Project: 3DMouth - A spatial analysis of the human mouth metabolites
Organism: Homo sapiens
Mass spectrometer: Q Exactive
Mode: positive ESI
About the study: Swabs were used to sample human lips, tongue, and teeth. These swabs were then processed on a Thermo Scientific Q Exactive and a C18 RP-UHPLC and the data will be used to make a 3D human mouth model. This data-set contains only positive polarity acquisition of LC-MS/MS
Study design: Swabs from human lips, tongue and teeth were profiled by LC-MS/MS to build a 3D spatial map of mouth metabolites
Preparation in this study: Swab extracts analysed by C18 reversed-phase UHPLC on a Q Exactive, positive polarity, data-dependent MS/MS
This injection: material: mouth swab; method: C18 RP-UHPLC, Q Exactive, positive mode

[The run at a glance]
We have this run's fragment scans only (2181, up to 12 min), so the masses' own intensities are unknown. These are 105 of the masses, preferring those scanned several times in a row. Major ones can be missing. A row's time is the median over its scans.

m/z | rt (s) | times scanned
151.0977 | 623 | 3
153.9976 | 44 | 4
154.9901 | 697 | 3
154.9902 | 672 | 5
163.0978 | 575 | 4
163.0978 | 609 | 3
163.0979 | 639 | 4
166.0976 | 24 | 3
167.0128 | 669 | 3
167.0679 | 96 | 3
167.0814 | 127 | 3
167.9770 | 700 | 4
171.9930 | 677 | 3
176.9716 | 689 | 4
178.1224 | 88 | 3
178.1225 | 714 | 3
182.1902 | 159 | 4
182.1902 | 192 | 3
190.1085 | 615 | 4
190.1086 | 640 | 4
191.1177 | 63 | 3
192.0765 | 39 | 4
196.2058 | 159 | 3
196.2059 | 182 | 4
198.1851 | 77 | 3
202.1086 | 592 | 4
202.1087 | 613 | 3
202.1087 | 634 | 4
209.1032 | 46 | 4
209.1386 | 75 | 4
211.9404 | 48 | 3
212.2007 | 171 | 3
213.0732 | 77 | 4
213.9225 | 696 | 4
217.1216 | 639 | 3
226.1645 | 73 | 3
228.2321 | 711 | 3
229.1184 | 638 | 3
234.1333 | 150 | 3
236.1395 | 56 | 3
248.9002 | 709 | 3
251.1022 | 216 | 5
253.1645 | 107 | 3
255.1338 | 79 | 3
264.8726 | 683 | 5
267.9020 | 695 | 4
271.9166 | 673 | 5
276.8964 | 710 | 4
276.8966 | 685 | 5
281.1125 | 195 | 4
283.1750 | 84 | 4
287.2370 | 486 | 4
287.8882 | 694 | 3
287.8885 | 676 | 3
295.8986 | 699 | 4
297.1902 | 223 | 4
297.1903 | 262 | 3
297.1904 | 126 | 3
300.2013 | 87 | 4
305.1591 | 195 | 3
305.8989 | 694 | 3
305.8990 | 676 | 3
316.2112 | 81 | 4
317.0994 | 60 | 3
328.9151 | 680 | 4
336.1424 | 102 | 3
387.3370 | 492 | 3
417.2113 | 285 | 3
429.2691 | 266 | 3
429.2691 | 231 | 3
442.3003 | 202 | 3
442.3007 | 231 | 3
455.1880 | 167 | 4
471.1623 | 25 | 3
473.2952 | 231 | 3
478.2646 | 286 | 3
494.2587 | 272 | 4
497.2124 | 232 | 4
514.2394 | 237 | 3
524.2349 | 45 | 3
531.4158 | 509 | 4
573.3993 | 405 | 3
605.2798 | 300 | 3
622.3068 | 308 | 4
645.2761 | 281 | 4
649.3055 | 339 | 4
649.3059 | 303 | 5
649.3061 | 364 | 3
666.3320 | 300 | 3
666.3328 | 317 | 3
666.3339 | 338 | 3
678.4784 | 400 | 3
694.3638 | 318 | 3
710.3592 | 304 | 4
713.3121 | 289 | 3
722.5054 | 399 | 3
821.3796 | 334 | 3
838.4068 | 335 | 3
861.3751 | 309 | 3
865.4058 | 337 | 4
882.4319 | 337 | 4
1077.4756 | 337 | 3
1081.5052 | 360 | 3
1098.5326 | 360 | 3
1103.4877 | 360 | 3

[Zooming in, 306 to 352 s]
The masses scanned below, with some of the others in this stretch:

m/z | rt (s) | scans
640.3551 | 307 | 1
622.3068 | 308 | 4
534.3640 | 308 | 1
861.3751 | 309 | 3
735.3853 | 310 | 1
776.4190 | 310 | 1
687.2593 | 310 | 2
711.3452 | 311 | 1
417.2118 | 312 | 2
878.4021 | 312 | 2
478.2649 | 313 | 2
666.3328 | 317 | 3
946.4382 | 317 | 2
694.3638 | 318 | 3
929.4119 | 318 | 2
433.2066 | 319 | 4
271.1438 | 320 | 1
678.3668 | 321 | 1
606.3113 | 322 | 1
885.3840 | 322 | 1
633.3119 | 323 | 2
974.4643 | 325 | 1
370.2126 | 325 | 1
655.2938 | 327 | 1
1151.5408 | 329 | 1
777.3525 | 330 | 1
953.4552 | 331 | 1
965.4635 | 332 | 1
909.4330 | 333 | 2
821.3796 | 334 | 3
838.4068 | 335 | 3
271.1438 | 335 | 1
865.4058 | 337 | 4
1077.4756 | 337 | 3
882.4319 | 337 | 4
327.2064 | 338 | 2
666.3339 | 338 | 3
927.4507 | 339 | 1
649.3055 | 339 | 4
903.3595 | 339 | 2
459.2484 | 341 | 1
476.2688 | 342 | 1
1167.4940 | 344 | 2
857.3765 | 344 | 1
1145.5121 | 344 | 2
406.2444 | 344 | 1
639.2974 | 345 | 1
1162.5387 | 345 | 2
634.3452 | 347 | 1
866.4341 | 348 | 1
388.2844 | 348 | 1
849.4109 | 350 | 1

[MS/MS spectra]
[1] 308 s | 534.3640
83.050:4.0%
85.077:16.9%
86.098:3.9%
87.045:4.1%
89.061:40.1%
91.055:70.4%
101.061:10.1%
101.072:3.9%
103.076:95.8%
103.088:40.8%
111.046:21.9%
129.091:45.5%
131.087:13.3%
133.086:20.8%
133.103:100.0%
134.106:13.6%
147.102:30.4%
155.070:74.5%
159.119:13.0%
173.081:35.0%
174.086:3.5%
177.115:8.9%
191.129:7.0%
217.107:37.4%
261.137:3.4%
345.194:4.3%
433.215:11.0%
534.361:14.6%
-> Likely formula C27H48O9 ([M+NH4]+, ion C27H52NO9+).
Peak formulas, by exact mass:
  87.045 C4H7O2+
  91.055 C7H7+
  103.076 C5H11O2+
  129.091 C7H13O2+
  147.102 C7H15O3+
  173.081 C8H13O4+
  217.107 C10H17O5+
  534.361 precursor

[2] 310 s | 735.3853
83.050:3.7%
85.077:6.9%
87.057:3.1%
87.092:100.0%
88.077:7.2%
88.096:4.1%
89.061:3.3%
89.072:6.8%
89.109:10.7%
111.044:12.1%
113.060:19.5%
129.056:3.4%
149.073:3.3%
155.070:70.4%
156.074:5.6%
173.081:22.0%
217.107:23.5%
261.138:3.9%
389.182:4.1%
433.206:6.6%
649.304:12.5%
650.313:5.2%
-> Small ions: 113.060 C6H9O2+, 111.044 C6H7O2+, 87.092 C4H11N2+. Candidate ion formulas, none certain: C41H55N2O10+, score 0.19.

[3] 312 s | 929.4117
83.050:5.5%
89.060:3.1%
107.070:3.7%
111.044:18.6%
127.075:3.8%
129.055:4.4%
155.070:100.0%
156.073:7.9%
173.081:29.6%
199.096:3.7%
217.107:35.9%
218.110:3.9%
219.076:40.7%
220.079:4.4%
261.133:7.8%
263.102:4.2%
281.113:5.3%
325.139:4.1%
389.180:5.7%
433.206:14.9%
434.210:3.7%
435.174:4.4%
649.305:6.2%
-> Small ions: 111.044 C6H7O2+, 83.050 C5H7O+.

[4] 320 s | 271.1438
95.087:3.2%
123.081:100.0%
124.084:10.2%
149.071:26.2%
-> Tentative composition C16H19N2O2+.
Peak formulas, by exact mass:
  123.081 C8H11O+
  149.071 C8H9N2O+

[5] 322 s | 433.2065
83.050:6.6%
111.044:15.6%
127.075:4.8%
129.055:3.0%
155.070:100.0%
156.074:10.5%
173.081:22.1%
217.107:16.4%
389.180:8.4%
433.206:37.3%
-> Ion formula C20H33O10+; adduct and structure open.
Peak formulas, by exact mass:
  83.050 C5H7O+
  111.044 C6H7O2+
  127.075 C7H11O2+
  173.081 C8H13O4+
  217.107 C10H17O5+
  389.180 C18H29O9+ (C2H4O lost)
  433.206 precursor

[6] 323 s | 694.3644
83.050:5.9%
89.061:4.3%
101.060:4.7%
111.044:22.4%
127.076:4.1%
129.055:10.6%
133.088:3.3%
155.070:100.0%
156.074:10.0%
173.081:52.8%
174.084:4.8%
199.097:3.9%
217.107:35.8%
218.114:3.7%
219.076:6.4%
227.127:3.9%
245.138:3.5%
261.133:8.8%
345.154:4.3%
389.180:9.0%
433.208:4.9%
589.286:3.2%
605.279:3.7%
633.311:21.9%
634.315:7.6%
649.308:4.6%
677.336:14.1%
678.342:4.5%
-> Tentative composition C32H56NO15+.
Peak formulas, by exact mass:
  83.050 C5H7O+
  101.060 C5H9O2+
  111.044 C6H7O2+
  127.076 C7H11O2+
  129.055 C6H9O3+
  173.081 C8H13O4+
  217.107 C10H17O5+
  261.133 C12H21O6+
  345.154 C16H25O8+
  389.180 C18H29O9+
  433.208 C20H33O10+
  633.311 C30H49O14+ (C2H7NO lost)
  649.308 C30H49O15+ (C2H7N lost)
  677.336 C32H53O15+ (NH3 lost)

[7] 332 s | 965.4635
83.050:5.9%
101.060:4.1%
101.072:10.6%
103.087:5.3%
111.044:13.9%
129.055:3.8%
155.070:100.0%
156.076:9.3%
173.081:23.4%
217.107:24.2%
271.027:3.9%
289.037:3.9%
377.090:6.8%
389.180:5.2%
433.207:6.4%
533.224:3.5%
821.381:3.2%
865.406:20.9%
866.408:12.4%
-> Small ions: 111.044 C6H7O2+, 103.087 C4H11N2O+, 83.050 C5H7O+.

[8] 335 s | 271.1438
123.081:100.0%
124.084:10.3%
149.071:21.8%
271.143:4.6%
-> Tentative composition C16H19N2O2+.
Peak formulas, by exact mass:
  123.081 C8H11O+
  149.071 C8H9N2O+
  271.143 precursor

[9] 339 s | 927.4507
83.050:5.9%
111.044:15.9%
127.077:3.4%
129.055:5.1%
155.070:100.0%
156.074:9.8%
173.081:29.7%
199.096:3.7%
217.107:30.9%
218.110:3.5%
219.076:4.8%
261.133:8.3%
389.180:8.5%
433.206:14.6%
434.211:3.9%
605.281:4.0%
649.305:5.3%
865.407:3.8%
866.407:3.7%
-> Small ions: 129.055 C6H9O3+, 111.044 C6H7O2+, 83.050 C5H7O+.

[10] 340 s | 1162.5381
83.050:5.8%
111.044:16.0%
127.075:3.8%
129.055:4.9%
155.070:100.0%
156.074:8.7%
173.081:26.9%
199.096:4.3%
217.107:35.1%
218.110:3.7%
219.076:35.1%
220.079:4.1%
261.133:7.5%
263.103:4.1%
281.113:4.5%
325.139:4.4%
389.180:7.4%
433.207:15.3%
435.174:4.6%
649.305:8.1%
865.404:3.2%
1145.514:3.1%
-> Small ions: 111.044 C6H7O2+, 83.050 C5H7O+.

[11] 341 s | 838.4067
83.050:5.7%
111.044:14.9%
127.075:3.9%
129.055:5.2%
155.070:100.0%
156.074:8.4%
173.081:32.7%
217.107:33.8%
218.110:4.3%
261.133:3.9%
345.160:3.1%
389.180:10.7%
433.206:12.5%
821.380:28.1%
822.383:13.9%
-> Likely formula C38H60O19 ([M+NH4]+, ion C38H64NO19+).
Peak formulas, by exact mass:
  83.050 C5H7O+
  111.044 C6H7O2+
  129.055 C6H9O3+
  173.081 C8H13O4+
  217.107 C10H17O5+
  389.180 C18H29O9+
  433.206 C20H33O10+
  821.380 C38H61O19+ (NH3 lost)

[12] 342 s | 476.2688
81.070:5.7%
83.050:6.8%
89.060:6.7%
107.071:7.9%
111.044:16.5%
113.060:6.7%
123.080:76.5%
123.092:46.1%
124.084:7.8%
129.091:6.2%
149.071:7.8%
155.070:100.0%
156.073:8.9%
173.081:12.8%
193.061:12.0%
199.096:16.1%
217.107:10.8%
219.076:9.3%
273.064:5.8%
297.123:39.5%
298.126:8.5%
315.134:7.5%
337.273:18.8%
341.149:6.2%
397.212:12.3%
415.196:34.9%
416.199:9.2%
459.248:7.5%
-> Small ions: 129.091 C7H13O2+, 123.092 C7H11N2+, 123.080 C8H11O+, 113.060 C6H9O2+, 111.044 C6H7O2+, 107.071 C4H11O3+, 89.060 C4H9O2+, 83.050 C5H7O+, 81.070 C6H9+.

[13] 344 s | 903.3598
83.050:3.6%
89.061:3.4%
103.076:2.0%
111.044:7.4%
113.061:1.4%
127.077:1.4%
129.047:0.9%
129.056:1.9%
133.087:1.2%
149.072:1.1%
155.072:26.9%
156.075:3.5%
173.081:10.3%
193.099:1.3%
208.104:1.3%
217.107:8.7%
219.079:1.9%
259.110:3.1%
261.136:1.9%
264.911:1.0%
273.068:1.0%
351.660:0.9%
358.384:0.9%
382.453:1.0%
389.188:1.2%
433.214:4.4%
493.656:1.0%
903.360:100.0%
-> Tentative composition C40H64KO20+. Another ion of the same compound would help confirm this.

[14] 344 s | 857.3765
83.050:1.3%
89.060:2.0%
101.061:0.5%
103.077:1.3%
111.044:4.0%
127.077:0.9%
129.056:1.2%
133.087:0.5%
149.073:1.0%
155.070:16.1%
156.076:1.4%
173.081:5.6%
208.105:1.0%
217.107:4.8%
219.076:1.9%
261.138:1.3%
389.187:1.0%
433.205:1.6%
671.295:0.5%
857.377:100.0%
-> Small ions: 111.044 C6H7O2+, 89.060 C4H9O2+.

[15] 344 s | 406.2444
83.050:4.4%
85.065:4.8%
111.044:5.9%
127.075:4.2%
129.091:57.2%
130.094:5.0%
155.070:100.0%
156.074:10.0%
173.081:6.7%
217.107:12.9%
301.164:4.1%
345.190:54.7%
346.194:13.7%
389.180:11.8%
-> Small ions: 129.091 C7H13O2+, 111.044 C6H7O2+. Candidate ion formulas, none certain: C19H36NO8+, score 0.41.

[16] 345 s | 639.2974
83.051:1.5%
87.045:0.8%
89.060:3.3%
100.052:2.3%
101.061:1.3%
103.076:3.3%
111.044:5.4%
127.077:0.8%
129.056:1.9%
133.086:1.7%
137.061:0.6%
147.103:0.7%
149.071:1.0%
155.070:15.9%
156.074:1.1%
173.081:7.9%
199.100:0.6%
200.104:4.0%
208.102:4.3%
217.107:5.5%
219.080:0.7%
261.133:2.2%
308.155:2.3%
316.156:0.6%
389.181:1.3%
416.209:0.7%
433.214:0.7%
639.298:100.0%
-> Small ions: 111.044 C6H7O2+, 103.076 C5H11O2+, 89.060 C4H9O2+. Commonly read as 89.060 (polyethylene glycol unit), though other structures fit.

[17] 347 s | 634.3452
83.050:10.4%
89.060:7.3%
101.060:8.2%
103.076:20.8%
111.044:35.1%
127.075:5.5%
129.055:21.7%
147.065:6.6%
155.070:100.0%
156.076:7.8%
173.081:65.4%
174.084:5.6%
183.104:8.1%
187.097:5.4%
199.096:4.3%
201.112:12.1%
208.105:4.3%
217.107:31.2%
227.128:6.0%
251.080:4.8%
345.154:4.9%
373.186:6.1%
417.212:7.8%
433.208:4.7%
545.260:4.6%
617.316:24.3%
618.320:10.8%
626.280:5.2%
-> Small ions: 129.055 C6H9O3+, 127.075 C7H11O2+, 111.044 C6H7O2+, 103.076 C5H11O2+, 101.060 C5H9O2+, 89.060 C4H9O2+, 83.050 C5H7O+. Candidate ion formulas, none certain: C30H52NO13+, score 0.27.

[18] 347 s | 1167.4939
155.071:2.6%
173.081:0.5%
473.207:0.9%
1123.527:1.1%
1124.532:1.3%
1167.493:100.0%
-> Small ions: 173.081 C8H13O4+.

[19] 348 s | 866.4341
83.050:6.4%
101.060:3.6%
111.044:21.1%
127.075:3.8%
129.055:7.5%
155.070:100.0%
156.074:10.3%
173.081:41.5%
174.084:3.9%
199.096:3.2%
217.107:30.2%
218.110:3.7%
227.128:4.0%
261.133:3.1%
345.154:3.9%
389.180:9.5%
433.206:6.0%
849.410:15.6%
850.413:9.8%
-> Mass differences fit NH3 to 849.410. Small ions: 111.044 C6H7O2+, 83.050 C5H7O+.

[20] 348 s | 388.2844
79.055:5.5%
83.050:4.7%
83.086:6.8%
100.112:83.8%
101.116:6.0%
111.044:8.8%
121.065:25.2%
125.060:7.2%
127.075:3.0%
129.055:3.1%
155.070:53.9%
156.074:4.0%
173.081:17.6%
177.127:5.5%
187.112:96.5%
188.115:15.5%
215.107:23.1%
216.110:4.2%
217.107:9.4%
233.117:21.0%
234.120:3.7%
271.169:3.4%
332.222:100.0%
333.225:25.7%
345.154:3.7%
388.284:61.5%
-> Likely formula C24H37NO3 ([M+H]+, ion C24H38NO3+).
Peak formulas, by exact mass:
  79.055 C6H7+
  83.050 C5H7O+
  83.086 C6H11+
  100.112 C6H14N+
  111.044 C6H7O2+
  121.065 C8H9O+
  125.060 C7H9O2+
  177.127 C12H17O+
  187.112 C13H15O+
  215.107 C14H15O2+
  233.117 C14H17O3+
  332.222 C20H30NO3+ (C4H8 lost)
  388.284 precursor

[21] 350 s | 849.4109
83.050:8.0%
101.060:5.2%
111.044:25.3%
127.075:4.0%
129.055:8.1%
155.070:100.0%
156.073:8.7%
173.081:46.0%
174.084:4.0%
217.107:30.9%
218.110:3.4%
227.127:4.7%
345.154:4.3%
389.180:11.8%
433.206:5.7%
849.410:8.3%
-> Small ions: 111.044 C6H7O2+, 101.060 C5H9O2+, 83.050 C5H7O+.

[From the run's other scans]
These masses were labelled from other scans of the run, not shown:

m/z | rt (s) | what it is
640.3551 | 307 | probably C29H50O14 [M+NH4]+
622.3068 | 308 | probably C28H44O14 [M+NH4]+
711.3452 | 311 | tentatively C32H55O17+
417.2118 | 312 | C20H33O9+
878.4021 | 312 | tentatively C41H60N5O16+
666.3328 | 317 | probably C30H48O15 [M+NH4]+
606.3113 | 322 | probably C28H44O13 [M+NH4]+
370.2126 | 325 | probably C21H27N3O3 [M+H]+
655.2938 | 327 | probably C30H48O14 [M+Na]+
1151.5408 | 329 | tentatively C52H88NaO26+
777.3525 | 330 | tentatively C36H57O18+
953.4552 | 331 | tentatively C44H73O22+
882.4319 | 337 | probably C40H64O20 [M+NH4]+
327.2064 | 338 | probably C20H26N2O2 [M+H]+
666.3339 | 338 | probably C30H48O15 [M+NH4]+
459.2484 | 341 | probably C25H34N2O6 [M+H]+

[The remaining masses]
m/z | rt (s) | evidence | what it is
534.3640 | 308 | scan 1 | probably C27H48O9 [M+NH4]+
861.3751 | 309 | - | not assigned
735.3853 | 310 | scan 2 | not assigned
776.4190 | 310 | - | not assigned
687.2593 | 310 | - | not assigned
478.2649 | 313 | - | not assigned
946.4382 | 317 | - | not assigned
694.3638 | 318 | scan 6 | tentatively C32H56NO15+
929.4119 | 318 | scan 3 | not assigned
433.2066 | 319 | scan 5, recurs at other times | C20H33O10+ (perhaps background, or a peak's tail)
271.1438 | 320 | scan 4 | tentatively C16H19N2O2+
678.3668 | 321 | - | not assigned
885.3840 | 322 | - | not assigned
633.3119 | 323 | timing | probably [M+H]+ of the molecule that gives 655.2938 (C30H48O14)
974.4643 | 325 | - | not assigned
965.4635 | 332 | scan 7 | not assigned
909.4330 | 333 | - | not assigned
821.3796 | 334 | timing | probably [M+H]+ of the molecule that gives 838.4068 (C38H60O19)
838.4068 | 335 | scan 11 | probably C38H60O19 [M+NH4]+
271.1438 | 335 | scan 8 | tentatively C16H19N2O2+
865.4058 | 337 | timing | probably [M+H]+ of the molecule that gives 882.4319 (C40H64O20)
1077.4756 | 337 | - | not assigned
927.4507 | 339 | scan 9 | not assigned
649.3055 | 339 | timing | probably [M+H]+ of the molecule that gives 666.3339 (C30H48O15)
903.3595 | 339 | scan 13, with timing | probably [M+K]+ of the molecule that gives 882.4319 (C40H64O20)
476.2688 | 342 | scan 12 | not assigned
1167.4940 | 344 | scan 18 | not assigned
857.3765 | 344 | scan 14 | not assigned
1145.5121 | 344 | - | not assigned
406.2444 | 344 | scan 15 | not assigned
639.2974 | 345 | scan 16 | not assigned
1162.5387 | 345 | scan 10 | not assigned
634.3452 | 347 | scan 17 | not assigned
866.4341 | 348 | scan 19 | not assigned
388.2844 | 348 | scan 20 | probably C24H37NO3 [M+H]+
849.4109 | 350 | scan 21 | not assigned

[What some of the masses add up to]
- At 327 s, 2 masses probably come from one molecule, C30H48O14: 655.2938 [M+Na]+ and 633.3119 [M+H]+.
- At 335 s, 2 masses probably come from one molecule, C38H60O19: 838.4068 [M+NH4]+ and 821.3796 [M+H]+.
- At 337 s, 3 masses probably come from one molecule, C40H64O20: 882.4319 [M+NH4]+, 865.4058 [M+H]+ and 903.3595 [M+K]+.
- At 338 s, 2 masses probably come from one molecule, C30H48O15: 666.3339 [M+NH4]+ and 649.3055 [M+H]+.